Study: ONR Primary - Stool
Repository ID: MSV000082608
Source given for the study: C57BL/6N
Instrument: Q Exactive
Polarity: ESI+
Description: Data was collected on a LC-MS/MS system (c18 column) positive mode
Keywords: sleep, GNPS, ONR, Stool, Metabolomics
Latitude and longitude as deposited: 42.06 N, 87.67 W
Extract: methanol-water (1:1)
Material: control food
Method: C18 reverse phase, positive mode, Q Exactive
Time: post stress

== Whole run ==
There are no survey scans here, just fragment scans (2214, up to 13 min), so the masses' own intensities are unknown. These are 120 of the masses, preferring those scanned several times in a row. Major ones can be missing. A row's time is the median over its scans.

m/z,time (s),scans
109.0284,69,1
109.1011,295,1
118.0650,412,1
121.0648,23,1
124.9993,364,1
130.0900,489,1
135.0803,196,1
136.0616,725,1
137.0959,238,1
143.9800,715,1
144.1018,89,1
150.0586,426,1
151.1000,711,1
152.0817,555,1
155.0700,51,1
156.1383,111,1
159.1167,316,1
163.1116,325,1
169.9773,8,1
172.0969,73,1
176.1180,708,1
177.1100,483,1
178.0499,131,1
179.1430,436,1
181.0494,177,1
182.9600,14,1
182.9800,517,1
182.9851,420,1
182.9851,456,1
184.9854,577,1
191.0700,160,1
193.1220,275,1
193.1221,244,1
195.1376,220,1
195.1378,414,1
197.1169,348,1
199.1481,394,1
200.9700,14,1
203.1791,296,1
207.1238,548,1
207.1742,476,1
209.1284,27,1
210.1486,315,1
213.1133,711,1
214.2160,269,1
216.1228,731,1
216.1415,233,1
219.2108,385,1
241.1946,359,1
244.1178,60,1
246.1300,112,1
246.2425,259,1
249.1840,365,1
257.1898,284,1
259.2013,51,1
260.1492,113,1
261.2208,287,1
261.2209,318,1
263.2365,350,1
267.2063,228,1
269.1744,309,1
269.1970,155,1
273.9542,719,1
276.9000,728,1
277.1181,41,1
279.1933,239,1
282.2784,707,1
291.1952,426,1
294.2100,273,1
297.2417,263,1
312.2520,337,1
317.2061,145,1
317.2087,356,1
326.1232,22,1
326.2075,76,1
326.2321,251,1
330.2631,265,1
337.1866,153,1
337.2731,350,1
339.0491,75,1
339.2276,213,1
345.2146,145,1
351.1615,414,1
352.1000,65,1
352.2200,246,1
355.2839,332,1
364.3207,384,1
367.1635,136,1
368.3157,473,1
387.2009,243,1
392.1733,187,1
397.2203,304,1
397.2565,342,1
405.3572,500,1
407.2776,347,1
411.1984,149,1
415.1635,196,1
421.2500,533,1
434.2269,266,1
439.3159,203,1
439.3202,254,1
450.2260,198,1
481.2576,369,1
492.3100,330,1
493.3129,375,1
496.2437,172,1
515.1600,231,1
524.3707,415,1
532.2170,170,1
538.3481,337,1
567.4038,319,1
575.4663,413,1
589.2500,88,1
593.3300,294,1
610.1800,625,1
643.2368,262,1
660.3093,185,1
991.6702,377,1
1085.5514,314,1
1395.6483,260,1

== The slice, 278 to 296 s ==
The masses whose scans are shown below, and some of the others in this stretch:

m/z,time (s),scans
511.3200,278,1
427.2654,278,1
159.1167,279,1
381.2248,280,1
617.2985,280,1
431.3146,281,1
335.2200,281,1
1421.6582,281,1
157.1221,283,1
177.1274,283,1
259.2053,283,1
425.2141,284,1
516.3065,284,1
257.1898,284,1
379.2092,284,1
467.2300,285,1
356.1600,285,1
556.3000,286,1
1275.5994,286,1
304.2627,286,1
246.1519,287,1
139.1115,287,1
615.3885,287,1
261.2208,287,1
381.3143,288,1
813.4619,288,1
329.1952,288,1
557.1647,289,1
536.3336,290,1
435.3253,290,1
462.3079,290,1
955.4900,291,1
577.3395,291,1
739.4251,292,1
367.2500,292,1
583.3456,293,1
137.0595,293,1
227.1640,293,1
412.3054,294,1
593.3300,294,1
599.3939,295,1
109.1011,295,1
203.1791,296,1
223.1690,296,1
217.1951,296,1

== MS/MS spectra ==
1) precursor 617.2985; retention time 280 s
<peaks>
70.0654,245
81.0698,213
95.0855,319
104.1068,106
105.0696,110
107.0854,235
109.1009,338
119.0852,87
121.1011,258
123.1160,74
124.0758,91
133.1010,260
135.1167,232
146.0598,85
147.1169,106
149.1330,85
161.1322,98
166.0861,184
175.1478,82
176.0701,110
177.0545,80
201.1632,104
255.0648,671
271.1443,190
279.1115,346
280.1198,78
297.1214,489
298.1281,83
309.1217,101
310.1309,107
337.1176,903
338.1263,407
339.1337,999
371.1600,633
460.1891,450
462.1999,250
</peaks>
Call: Low-mass fragments fit 161.1322 C12H17+, 149.1330 C11H17+, 147.1169 C11H15+, 135.1167 C10H15+, 133.1010 C10H13+, 124.0758 C7H10NO+, 121.1011 C9H13+, 119.0852 C9H11+, 109.1009 C8H13+, 107.0854 C8H11+, 105.0696 C8H9+, 104.1068 C5H14NO+, 95.0855 C7H11+, 81.0698 C6H9+, 70.0654 C4H8N+. Commonly read as 70.0654 (proline immonium), though other structures fit. No formula scored well. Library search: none.

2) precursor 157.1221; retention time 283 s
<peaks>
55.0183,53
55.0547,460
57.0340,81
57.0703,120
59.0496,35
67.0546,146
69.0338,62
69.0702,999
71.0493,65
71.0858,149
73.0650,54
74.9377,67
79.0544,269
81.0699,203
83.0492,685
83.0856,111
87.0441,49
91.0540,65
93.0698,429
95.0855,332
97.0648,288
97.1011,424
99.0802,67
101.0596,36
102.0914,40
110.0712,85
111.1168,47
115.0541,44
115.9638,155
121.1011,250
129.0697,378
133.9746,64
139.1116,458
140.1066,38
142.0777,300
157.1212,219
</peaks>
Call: Ion C9H17O2+, likely [M+H]+ of C9H16O2; structure open. Class: Lactones.
Ranked candidates for C9H16O2 [M+H]+:
- Delta-nonalactone, CCCCC1CCCC(=O)O1 (0.23)
- -Nonanolactone, CCCCCC1CCC(=O)O1 (0.14)
- 3-Methyl-4-octanolide, CCCCC1OC(=O)CC1C (0.05)
- 4-Hydroxynonenal, CCCCCC(O)C=CC=O (0.03)
- not listed (0.55)
Annotated peaks:
- 55.0183 = C3H3O+
- 55.0547 = C4H7+
- 57.0340 = C3H5O+
- 57.0703 = C4H9+
- 67.0546 = C5H7+
- 69.0338 = C4H5O+
- 69.0702 = C5H9+
- 71.0493 = C4H7O+
- 71.0858 = C5H11+
- 73.0650 = C4H9O+
- 79.0544 = C6H7+
- 81.0699 = C6H9+
- 83.0492 = C5H7O+
- 83.0856 = C6H11+
- 87.0441 = C4H7O2+
- 91.0540 = C7H7+
- 93.0698 = C7H9+
- 95.0855 = C7H11+
- 97.0648 = C6H9O+
- 97.1011 = C7H13+
- 99.0802 = C6H11O+
- 111.1168 = C8H15+
- 121.1011 = C9H13+
- 139.1116 = C9H15O+
- 157.1212 = C9H17O2+ precursor

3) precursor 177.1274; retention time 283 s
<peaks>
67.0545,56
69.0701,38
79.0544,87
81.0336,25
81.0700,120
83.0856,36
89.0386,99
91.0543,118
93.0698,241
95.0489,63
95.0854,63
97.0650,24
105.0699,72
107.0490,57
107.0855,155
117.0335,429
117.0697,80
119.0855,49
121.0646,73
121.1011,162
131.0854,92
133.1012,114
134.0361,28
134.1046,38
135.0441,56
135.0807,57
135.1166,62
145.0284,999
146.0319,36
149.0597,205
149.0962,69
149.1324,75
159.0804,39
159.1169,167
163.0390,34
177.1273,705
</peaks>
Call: The ion is C12H17O+.

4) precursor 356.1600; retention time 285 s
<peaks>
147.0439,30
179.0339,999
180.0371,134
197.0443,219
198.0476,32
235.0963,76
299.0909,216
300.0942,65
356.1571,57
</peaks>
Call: Candidate ion formulas, none certain: C19H22N3O4+, score 0.73. The first would be C19H21N3O4 as [M+H]+. Under C19H22N3O4+: fragments: 235.0963 C13H15O4+, 179.0339 C9H7O4+. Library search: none.

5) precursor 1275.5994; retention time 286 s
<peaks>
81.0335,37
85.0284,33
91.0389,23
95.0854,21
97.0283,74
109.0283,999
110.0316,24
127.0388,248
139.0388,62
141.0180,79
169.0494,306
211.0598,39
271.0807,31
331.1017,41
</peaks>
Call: The ion is C61H95O28+.
Annotated peaks:
- 97.0283 = C5H5O2+
- 109.0283 = C6H5O2+
- 127.0388 = C6H7O3+
- 139.0388 = C7H7O3+
- 141.0180 = C6H5O4+
- 169.0494 = C8H9O4+
- 331.1017 = C14H19O9+

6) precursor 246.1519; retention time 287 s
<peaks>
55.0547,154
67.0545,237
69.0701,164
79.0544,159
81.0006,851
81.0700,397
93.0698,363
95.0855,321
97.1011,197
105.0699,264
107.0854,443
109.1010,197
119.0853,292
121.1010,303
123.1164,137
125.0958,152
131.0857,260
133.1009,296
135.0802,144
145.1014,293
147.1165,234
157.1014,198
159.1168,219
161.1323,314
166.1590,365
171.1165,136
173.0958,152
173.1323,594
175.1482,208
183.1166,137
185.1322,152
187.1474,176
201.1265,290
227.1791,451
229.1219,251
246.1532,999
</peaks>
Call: Ion C12H24NO2S+, likely [M+H]+ of C12H23NO2S; structure open.
Ranked candidates for C12H23NO2S [M+H]+:
- CS(=O)(=O)CCCCCCCCCCC#N (in silico) (0.19)
- not listed (0.81)
Annotated peaks:
- 55.0547 = C4H7+
- 67.0545 = C5H7+
- 69.0701 = C5H9+
- 79.0544 = C6H7+
- 81.0006 = CH5O2S+
- 81.0700 = C6H9+
- 93.0698 = C7H9+
- 95.0855 = C7H11+
- 97.1011 = C7H13+
- 105.0699 = C8H9+
- 107.0854 = C8H11+
- 109.1010 = C8H13+
- 119.0853 = C9H11+
- 121.1010 = C9H13+
- 123.1164 = C9H15+
- 125.0958 = C8H13O+
- 131.0857 = C10H11+
- 133.1009 = C10H13+
- 135.0802 = C9H11O+
- 145.1014 = C11H13+
- 147.1165 = C11H15+
- 159.1168 = C12H15+
- 161.1323 = C12H17+
- 166.1590 = C11H20N+
- 246.1532 = C12H24NO2S+ precursor

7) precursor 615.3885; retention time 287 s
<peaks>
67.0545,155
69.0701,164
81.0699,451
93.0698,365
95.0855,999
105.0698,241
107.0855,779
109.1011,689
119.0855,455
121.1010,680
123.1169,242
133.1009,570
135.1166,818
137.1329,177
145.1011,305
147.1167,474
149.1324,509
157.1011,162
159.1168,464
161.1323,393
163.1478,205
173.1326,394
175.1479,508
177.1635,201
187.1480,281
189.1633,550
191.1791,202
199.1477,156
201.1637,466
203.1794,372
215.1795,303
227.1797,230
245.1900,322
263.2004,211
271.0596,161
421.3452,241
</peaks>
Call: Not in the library, but it fragments like a known compound (CC(=O)OCC1(C)C(OC(C)=O)CCC2(C)CC3CCC4=C(CC(=O)C5C4(C)CCC(OC(C)=O)C5(C)C)CC3(C)CC21) offset by +15.9949 = +O. 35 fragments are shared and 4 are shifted. Likely C36H54O8, observed as [M+H]+. Probably an extra oxygen (hydroxylated or oxidized form); the site is not known.
Annotated peaks:
- 81.0699 = C6H9+
- 93.0698 = C7H9+
- 95.0855 = C7H11+
- 105.0698 = C8H9+
- 107.0855 = C8H11+
- 109.1011 = C8H13+
- 119.0855 = C9H11+
- 121.1010 = C9H13+
- 123.1169 = C9H15+
- 133.1009 = C10H13+
- 135.1166 = C10H15+
- 137.1329 = C10H17+
- 145.1011 = C11H13+
- 147.1167 = C11H15+
- 149.1324 = C11H17+
- 157.1011 = C12H13+
- 159.1168 = C12H15+
- 161.1323 = C12H17+
- 163.1478 = C12H19+
- 173.1326 = C13H17+
- 175.1479 = C13H19+
- 177.1635 = C13H21+
- 187.1480 = C14H19+
- 189.1633 = C14H21+
- 191.1791 = C14H23+
- 199.1477 = C15H19+
- 201.1637 = C15H21+
- 203.1794 = C15H23+
- 215.1795 = C16H23+
- 227.1797 = C17H23+
- 245.1900 = C17H25O+
- 263.2004 = C17H27O2+
- 421.3452 = C30H45O+

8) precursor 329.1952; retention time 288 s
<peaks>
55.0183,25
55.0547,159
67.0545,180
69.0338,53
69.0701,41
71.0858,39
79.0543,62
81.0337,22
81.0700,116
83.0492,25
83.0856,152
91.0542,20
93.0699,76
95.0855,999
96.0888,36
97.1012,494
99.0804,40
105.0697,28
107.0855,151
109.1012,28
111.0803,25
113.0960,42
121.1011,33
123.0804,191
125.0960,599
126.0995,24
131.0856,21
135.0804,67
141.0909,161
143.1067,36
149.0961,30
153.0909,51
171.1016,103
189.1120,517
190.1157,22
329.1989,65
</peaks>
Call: The ion is C17H29O6+.
Annotated peaks:
- 55.0547 = C4H7+
- 67.0545 = C5H7+
- 69.0338 = C4H5O+
- 69.0701 = C5H9+
- 79.0543 = C6H7+
- 81.0700 = C6H9+
- 83.0856 = C6H11+
- 93.0699 = C7H9+
- 95.0855 = C7H11+
- 97.1012 = C7H13+
- 107.0855 = C8H11+
- 113.0960 = C7H13O+
- 123.0804 = C8H11O+
- 125.0960 = C8H13O+
- 135.0804 = C9H11O+
- 141.0909 = C8H13O2+
- 153.0909 = C9H13O2+
- 171.1016 = C9H15O3+
- 189.1120 = C9H17O4+
- 329.1989 = C17H29O6+ precursor

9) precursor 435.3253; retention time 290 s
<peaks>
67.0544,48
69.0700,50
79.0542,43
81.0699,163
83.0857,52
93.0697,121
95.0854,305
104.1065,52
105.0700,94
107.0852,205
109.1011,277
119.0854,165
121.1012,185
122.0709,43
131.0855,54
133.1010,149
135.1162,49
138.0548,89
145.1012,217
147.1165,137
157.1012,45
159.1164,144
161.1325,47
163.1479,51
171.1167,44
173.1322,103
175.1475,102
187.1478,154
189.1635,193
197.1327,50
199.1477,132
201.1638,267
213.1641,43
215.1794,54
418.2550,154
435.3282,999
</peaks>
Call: Low-mass fragments fit 173.1322 C13H17+, 171.1167 C13H15+, 163.1479 C12H19+, 161.1325 C12H17+, 159.1164 C12H15+, 157.1012 C12H13+, 147.1165 C11H15+, 145.1012 C11H13+, 138.0548 C7H8NO2+, 135.1162 C10H15+, 133.1010 C10H13+, 131.0855 C10H11+, 122.0709 C6H8N3+, 121.1012 C9H13+, 119.0854 C9H11+, 109.1011 C8H13+, 107.0852 C8H11+, 105.0700 C8H9+, 104.1065 C5H14NO+, 95.0854 C7H11+, 93.0697 C7H9+, 83.0857 C6H11+, 81.0699 C6H9+, 79.0542 C6H7+, 69.0700 C5H9+, 67.0544 C5H7+. Commonly read as 104.1065 (choline), though other structures fit. No formula scored well. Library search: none.

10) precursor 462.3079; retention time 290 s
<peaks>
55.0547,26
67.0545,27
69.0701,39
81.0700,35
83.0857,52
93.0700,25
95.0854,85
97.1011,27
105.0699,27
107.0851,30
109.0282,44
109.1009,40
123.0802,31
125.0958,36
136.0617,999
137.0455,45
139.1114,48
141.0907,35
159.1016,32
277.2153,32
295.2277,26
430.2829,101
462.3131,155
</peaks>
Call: Precursor loses CH4O to 430.2829. Low-mass fragments fit 136.0617 C5H6N5+, 95.0854 C7H11+, 83.0857 C6H11+. Commonly read as 136.0617 (protonated adenine), though other structures fit. No formula scored well. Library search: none.

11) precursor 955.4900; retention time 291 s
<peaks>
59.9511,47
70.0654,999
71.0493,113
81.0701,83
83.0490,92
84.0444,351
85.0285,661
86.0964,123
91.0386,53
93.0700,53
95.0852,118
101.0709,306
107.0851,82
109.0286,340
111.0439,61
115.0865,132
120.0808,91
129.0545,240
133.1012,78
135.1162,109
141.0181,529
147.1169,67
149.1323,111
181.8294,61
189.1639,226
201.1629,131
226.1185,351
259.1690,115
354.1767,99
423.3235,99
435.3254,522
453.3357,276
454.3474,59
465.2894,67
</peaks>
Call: Low-mass fragments fit 149.1323 C11H17+, 147.1169 C11H15+, 135.1162 C10H15+, 133.1012 C10H13+, 129.0545 C6H9O3+, 120.0808 C8H10N+, 115.0865 C5H11N2O+, 111.0439 C6H7O2+, 109.0286 C6H5O2+, 107.0851 C8H11+, 101.0709 C4H9N2O+, 95.0852 C7H11+, 93.0700 C7H9+, 91.0386 C3H7O3+, 86.0964 C5H12N+, 85.0285 C4H5O2+, 84.0444 C4H6NO+, 83.0490 C5H7O+, 81.0701 C6H9+, 71.0493 C4H7O+, 70.0654 C4H8N+. Commonly read as 84.0444 (glutamate or glutamine fragment), 70.0654 (proline immonium), though other structures fit. No formula scored well. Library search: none.

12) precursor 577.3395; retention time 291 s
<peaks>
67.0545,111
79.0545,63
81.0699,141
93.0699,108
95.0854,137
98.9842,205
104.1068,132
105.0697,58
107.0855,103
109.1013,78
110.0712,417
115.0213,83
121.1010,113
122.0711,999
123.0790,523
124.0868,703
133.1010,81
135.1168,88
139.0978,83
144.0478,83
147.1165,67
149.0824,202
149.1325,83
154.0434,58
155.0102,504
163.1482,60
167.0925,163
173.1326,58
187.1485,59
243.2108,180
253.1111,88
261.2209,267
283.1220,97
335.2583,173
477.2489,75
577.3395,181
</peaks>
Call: Low-mass fragments fit 173.1326 C13H17+, 167.0925 C7H11N4O+, 163.1482 C12H19+, 149.1325 C11H17+, 147.1165 C11H15+, 139.0978 C6H11N4+, 135.1168 C10H15+, 133.1010 C10H13+, 124.0868 C6H10N3+, 122.0711 C6H8N3+, 121.1010 C9H13+, 110.0712 C5H8N3+, 109.1013 C8H13+, 107.0855 C8H11+, 105.0697 C8H9+, 104.1068 C5H14NO+, 95.0854 C7H11+, 93.0699 C7H9+, 81.0699 C6H9+, 79.0545 C6H7+, 67.0545 C5H7+. Commonly read as 110.0712 (histidine immonium), though other structures fit. No formula scored well. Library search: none.

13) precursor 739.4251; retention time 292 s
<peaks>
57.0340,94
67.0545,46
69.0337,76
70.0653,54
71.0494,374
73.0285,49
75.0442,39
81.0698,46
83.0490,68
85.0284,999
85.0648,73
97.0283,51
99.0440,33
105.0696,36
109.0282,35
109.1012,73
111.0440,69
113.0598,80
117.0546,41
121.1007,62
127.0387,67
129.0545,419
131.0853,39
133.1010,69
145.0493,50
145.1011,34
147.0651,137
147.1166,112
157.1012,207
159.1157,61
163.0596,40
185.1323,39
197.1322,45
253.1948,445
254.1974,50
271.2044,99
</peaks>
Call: [M+H]+ of C39H62O13; a weak lead is CC1OC(OC2C(OC3CCC4(C)C(=CCC5C4CCC4(C)C5CC5OC6(CCC(CO)CO6)C(C)C54)C3)OC(CO)C(O)C2O)C(O)C(O)C1O or something close to it. Class: Steroids and steroid derivatives.
Annotated peaks:
- 57.0340 = C3H5O+
- 67.0545 = C5H7+
- 69.0337 = C4H5O+
- 71.0494 = C4H7O+
- 73.0285 = C3H5O2+
- 81.0698 = C6H9+
- 83.0490 = C5H7O+
- 85.0284 = C4H5O2+
- 85.0648 = C5H9O+
- 97.0283 = C5H5O2+
- 109.1012 = C8H13+
- 111.0440 = C6H7O2+
- 113.0598 = C6H9O2+
- 117.0546 = C5H9O3+
- 121.1007 = C9H13+
- 127.0387 = C6H7O3+
- 129.0545 = C6H9O3+
- 133.1010 = C10H13+
- 145.0493 = C6H9O4+
- 147.0651 = C6H11O4+
- 147.1166 = C11H15+
- 157.1012 = C12H13+
- 197.1322 = C15H17+
- 253.1948 = C19H25+
- 271.2044 = C19H27O+

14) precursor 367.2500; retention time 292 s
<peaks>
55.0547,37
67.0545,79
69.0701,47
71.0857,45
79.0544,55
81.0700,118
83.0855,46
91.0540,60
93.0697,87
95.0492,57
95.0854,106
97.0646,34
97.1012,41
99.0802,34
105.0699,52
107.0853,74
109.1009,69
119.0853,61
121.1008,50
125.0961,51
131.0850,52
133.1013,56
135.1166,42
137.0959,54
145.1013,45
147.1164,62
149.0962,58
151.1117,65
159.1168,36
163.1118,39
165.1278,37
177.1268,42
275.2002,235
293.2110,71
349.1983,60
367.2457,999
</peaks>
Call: Low-mass fragments fit 165.1278 C11H17O+, 163.1118 C11H15O+, 159.1168 C12H15+, 151.1117 C10H15O+, 149.0962 C10H13O+, 147.1164 C11H15+, 145.1013 C11H13+, 137.0959 C9H13O+, 135.1166 C10H15+, 133.1013 C10H13+, 131.0850 C10H11+, 125.0961 C8H13O+, 121.1008 C9H13+, 119.0853 C9H11+, 109.1009 C8H13+, 107.0853 C8H11+, 105.0699 C8H9+, 99.0802 C6H11O+, 97.1012 C7H13+, 97.0646 C6H9O+, 95.0854 C7H11+, 95.0492 C6H7O+, 93.0697 C7H9+, 91.0540 C7H7+, 83.0855 C6H11+, 81.0700 C6H9+, 79.0544 C6H7+, 71.0857 C5H11+, 69.0701 C5H9+, 67.0545 C5H7+, 55.0547 C4H7+. Commonly read as 91.0540 (benzyl or tropylium), though other structures fit. Candidate ion formulas, none certain: C20H36N2O2P+, score 0.09. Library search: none.

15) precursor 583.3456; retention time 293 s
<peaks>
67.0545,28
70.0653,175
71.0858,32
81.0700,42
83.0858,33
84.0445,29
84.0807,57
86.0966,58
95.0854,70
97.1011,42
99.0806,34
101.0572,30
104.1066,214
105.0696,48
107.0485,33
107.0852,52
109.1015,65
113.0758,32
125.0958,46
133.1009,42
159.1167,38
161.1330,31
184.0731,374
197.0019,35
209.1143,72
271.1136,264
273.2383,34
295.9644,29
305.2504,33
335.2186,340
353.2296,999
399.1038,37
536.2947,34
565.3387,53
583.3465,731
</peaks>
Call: Low-mass fragments fit 109.1015 C8H13+, 107.0852 C8H11+, 104.1066 C5H14NO+, 95.0854 C7H11+, 86.0966 C5H12N+, 84.0807 C5H10N+, 70.0653 C4H8N+. Commonly read as 104.1066 (choline), 70.0653 (proline immonium), though other structures fit. No formula scored well. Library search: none.

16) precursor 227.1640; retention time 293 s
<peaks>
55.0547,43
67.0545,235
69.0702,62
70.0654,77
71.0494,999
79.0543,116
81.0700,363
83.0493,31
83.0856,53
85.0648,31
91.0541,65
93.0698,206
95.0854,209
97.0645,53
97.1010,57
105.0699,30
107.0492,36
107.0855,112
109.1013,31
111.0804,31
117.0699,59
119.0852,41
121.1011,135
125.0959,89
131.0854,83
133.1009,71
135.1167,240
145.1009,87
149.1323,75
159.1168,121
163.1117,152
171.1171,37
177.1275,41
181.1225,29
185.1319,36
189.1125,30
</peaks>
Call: The ion is C13H23O3+.
Annotated peaks:
- 55.0547 = C4H7+
- 67.0545 = C5H7+
- 69.0702 = C5H9+
- 71.0494 = C4H7O+
- 79.0543 = C6H7+
- 81.0700 = C6H9+
- 83.0856 = C6H11+
- 91.0541 = C7H7+
- 93.0698 = C7H9+
- 95.0854 = C7H11+
- 97.0645 = C6H9O+
- 97.1010 = C7H13+
- 107.0855 = C8H11+
- 117.0699 = C9H9+
- 119.0852 = C9H11+
- 121.1011 = C9H13+
- 125.0959 = C8H13O+
- 131.0854 = C10H11+
- 133.1009 = C10H13+
- 135.1167 = C10H15+
- 145.1009 = C11H13+
- 149.1323 = C11H17+
- 159.1168 = C12H15+
- 163.1117 = C11H15O+
- 177.1275 = C12H17O+

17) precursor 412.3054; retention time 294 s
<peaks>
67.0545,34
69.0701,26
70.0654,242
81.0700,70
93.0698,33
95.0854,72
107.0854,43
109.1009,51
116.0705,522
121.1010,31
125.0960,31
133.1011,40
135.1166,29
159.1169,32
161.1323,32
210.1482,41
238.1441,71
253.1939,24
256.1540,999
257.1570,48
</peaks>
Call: Ion C23H42NO5+, likely [M+H]+ of C23H41NO5; structure open.
Annotated peaks:
- 70.0654 = C4H8N+
- 81.0700 = C6H9+
- 95.0854 = C7H11+
- 107.0854 = C8H11+
- 109.1009 = C8H13+
- 116.0705 = C5H10NO2+
- 210.1482 = C12H20NO2+
- 238.1441 = C13H20NO3+
- 256.1540 = C13H22NO4+

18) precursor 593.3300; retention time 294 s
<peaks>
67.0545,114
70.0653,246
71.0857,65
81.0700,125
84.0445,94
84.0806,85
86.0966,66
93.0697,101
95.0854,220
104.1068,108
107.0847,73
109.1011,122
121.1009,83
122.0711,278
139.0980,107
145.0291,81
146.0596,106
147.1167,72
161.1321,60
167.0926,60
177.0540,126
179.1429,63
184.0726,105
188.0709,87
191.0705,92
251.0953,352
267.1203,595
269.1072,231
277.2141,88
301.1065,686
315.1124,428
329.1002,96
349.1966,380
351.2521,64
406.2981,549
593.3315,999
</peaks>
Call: Best ion formula, uncertain: C33H45N4O6+. This scan alone may not settle the call.
Ranked candidates for C33H44N4O6 [M+H]+:
- Urobilinogen, CCC1=C(C)C(Cc2[nH]c(Cc3[nH]c(CC4NC(=O)C(C)=C4CC)c(C)c3CCC(=O)O)c(CCC(=O)O)c2C)NC1=O (0.37)
- CCC1=C(C)C(Cc2[nH]c(Cc3[nH]c(CC4NC(=O)C(CC)=C4C)c(C)c3CCC(=O)O)c(CCC(=O)O)c2C)NC1=O (0.03)
- not listed (0.60)
Annotated peaks:
- 67.0545 = C5H7+
- 70.0653 = C4H8N+
- 71.0857 = C5H11+
- 81.0700 = C6H9+
- 84.0445 = C4H6NO+
- 84.0806 = C5H10N+
- 86.0966 = C5H12N+
- 93.0697 = C7H9+
- 95.0854 = C7H11+
- 104.1068 = C5H14NO+
- 107.0847 = C8H11+
- 109.1011 = C8H13+
- 121.1009 = C9H13+
- 122.0711 = C6H8N3+
- 139.0980 = C6H11N4+
- 145.0291 = C9H5O2+
- 146.0596 = C9H8NO+
- 147.1167 = C11H15+
- 161.1321 = C12H17+
- 167.0926 = C7H11N4O+
- 177.0540 = C10H9O3+
- 179.1429 = C12H19O+
- 188.0709 = C11H10NO2+
- 191.0705 = C11H11O3+
- 267.1203 = C12H17N3O4+•
- 269.1072 = C19H13N2+
- 277.2141 = C16H27N3O+•
- 301.1065 = C17H17O5+
- 315.1124 = C20H15N2O2+
- 329.1002 = C16H15N3O5+•
- 351.2521 = C21H35O4+
- 406.2981 = C27H38N2O+•
- 593.3315 = C33H45N4O6+ precursor

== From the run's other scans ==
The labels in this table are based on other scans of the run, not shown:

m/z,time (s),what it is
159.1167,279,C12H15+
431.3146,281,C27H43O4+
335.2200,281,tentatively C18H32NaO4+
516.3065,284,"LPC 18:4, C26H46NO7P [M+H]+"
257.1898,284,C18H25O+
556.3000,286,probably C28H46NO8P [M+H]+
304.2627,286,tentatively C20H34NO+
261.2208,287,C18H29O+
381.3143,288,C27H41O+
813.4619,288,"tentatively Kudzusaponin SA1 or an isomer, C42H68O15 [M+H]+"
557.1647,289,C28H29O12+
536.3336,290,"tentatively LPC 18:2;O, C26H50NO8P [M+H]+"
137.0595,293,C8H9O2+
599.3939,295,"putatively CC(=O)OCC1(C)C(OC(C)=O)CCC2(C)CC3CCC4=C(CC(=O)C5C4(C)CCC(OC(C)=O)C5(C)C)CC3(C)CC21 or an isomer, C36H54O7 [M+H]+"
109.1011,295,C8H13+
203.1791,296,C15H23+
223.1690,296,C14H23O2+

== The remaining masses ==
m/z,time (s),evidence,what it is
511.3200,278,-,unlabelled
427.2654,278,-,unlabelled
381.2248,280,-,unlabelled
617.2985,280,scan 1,unlabelled
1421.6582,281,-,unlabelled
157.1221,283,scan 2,probably C9H16O2 [M+H]+
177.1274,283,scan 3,probably C12H17O+
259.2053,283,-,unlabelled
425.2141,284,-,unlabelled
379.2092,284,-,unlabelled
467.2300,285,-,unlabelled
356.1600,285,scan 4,unlabelled
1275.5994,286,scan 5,C61H95O28+
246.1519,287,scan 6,probably C12H23NO2S [M+H]+
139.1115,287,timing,probably [M+H-H2O]+ of the molecule that gives 157.1221 (C9H16O2)
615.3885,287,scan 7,probably C36H54O8 [M+H]+
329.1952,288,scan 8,C17H29O6+
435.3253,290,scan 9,unlabelled
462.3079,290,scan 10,unlabelled
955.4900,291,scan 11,unlabelled
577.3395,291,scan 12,unlabelled
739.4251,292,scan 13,"tentatively CC1OC(OC2C(OC3CCC4(C)C(=CCC5C4CCC4(C)C5CC5OC6(CCC(CO)CO6)C(C)C54)C3)OC(CO)C(O)C2O)C(O)C(O)C1O or an isomer, C39H62O13 [M+H]+"
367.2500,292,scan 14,unlabelled
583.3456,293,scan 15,unlabelled
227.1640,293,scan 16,C13H23O3+
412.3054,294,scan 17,probably C23H41NO5 [M+H]+
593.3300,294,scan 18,tentatively C33H45N4O6+
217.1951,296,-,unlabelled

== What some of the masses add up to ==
- At 283 s, 2 masses probably come from one molecule, C9H16O2: 157.1221 [M+H]+ and 139.1115 [M+H-H2O]+.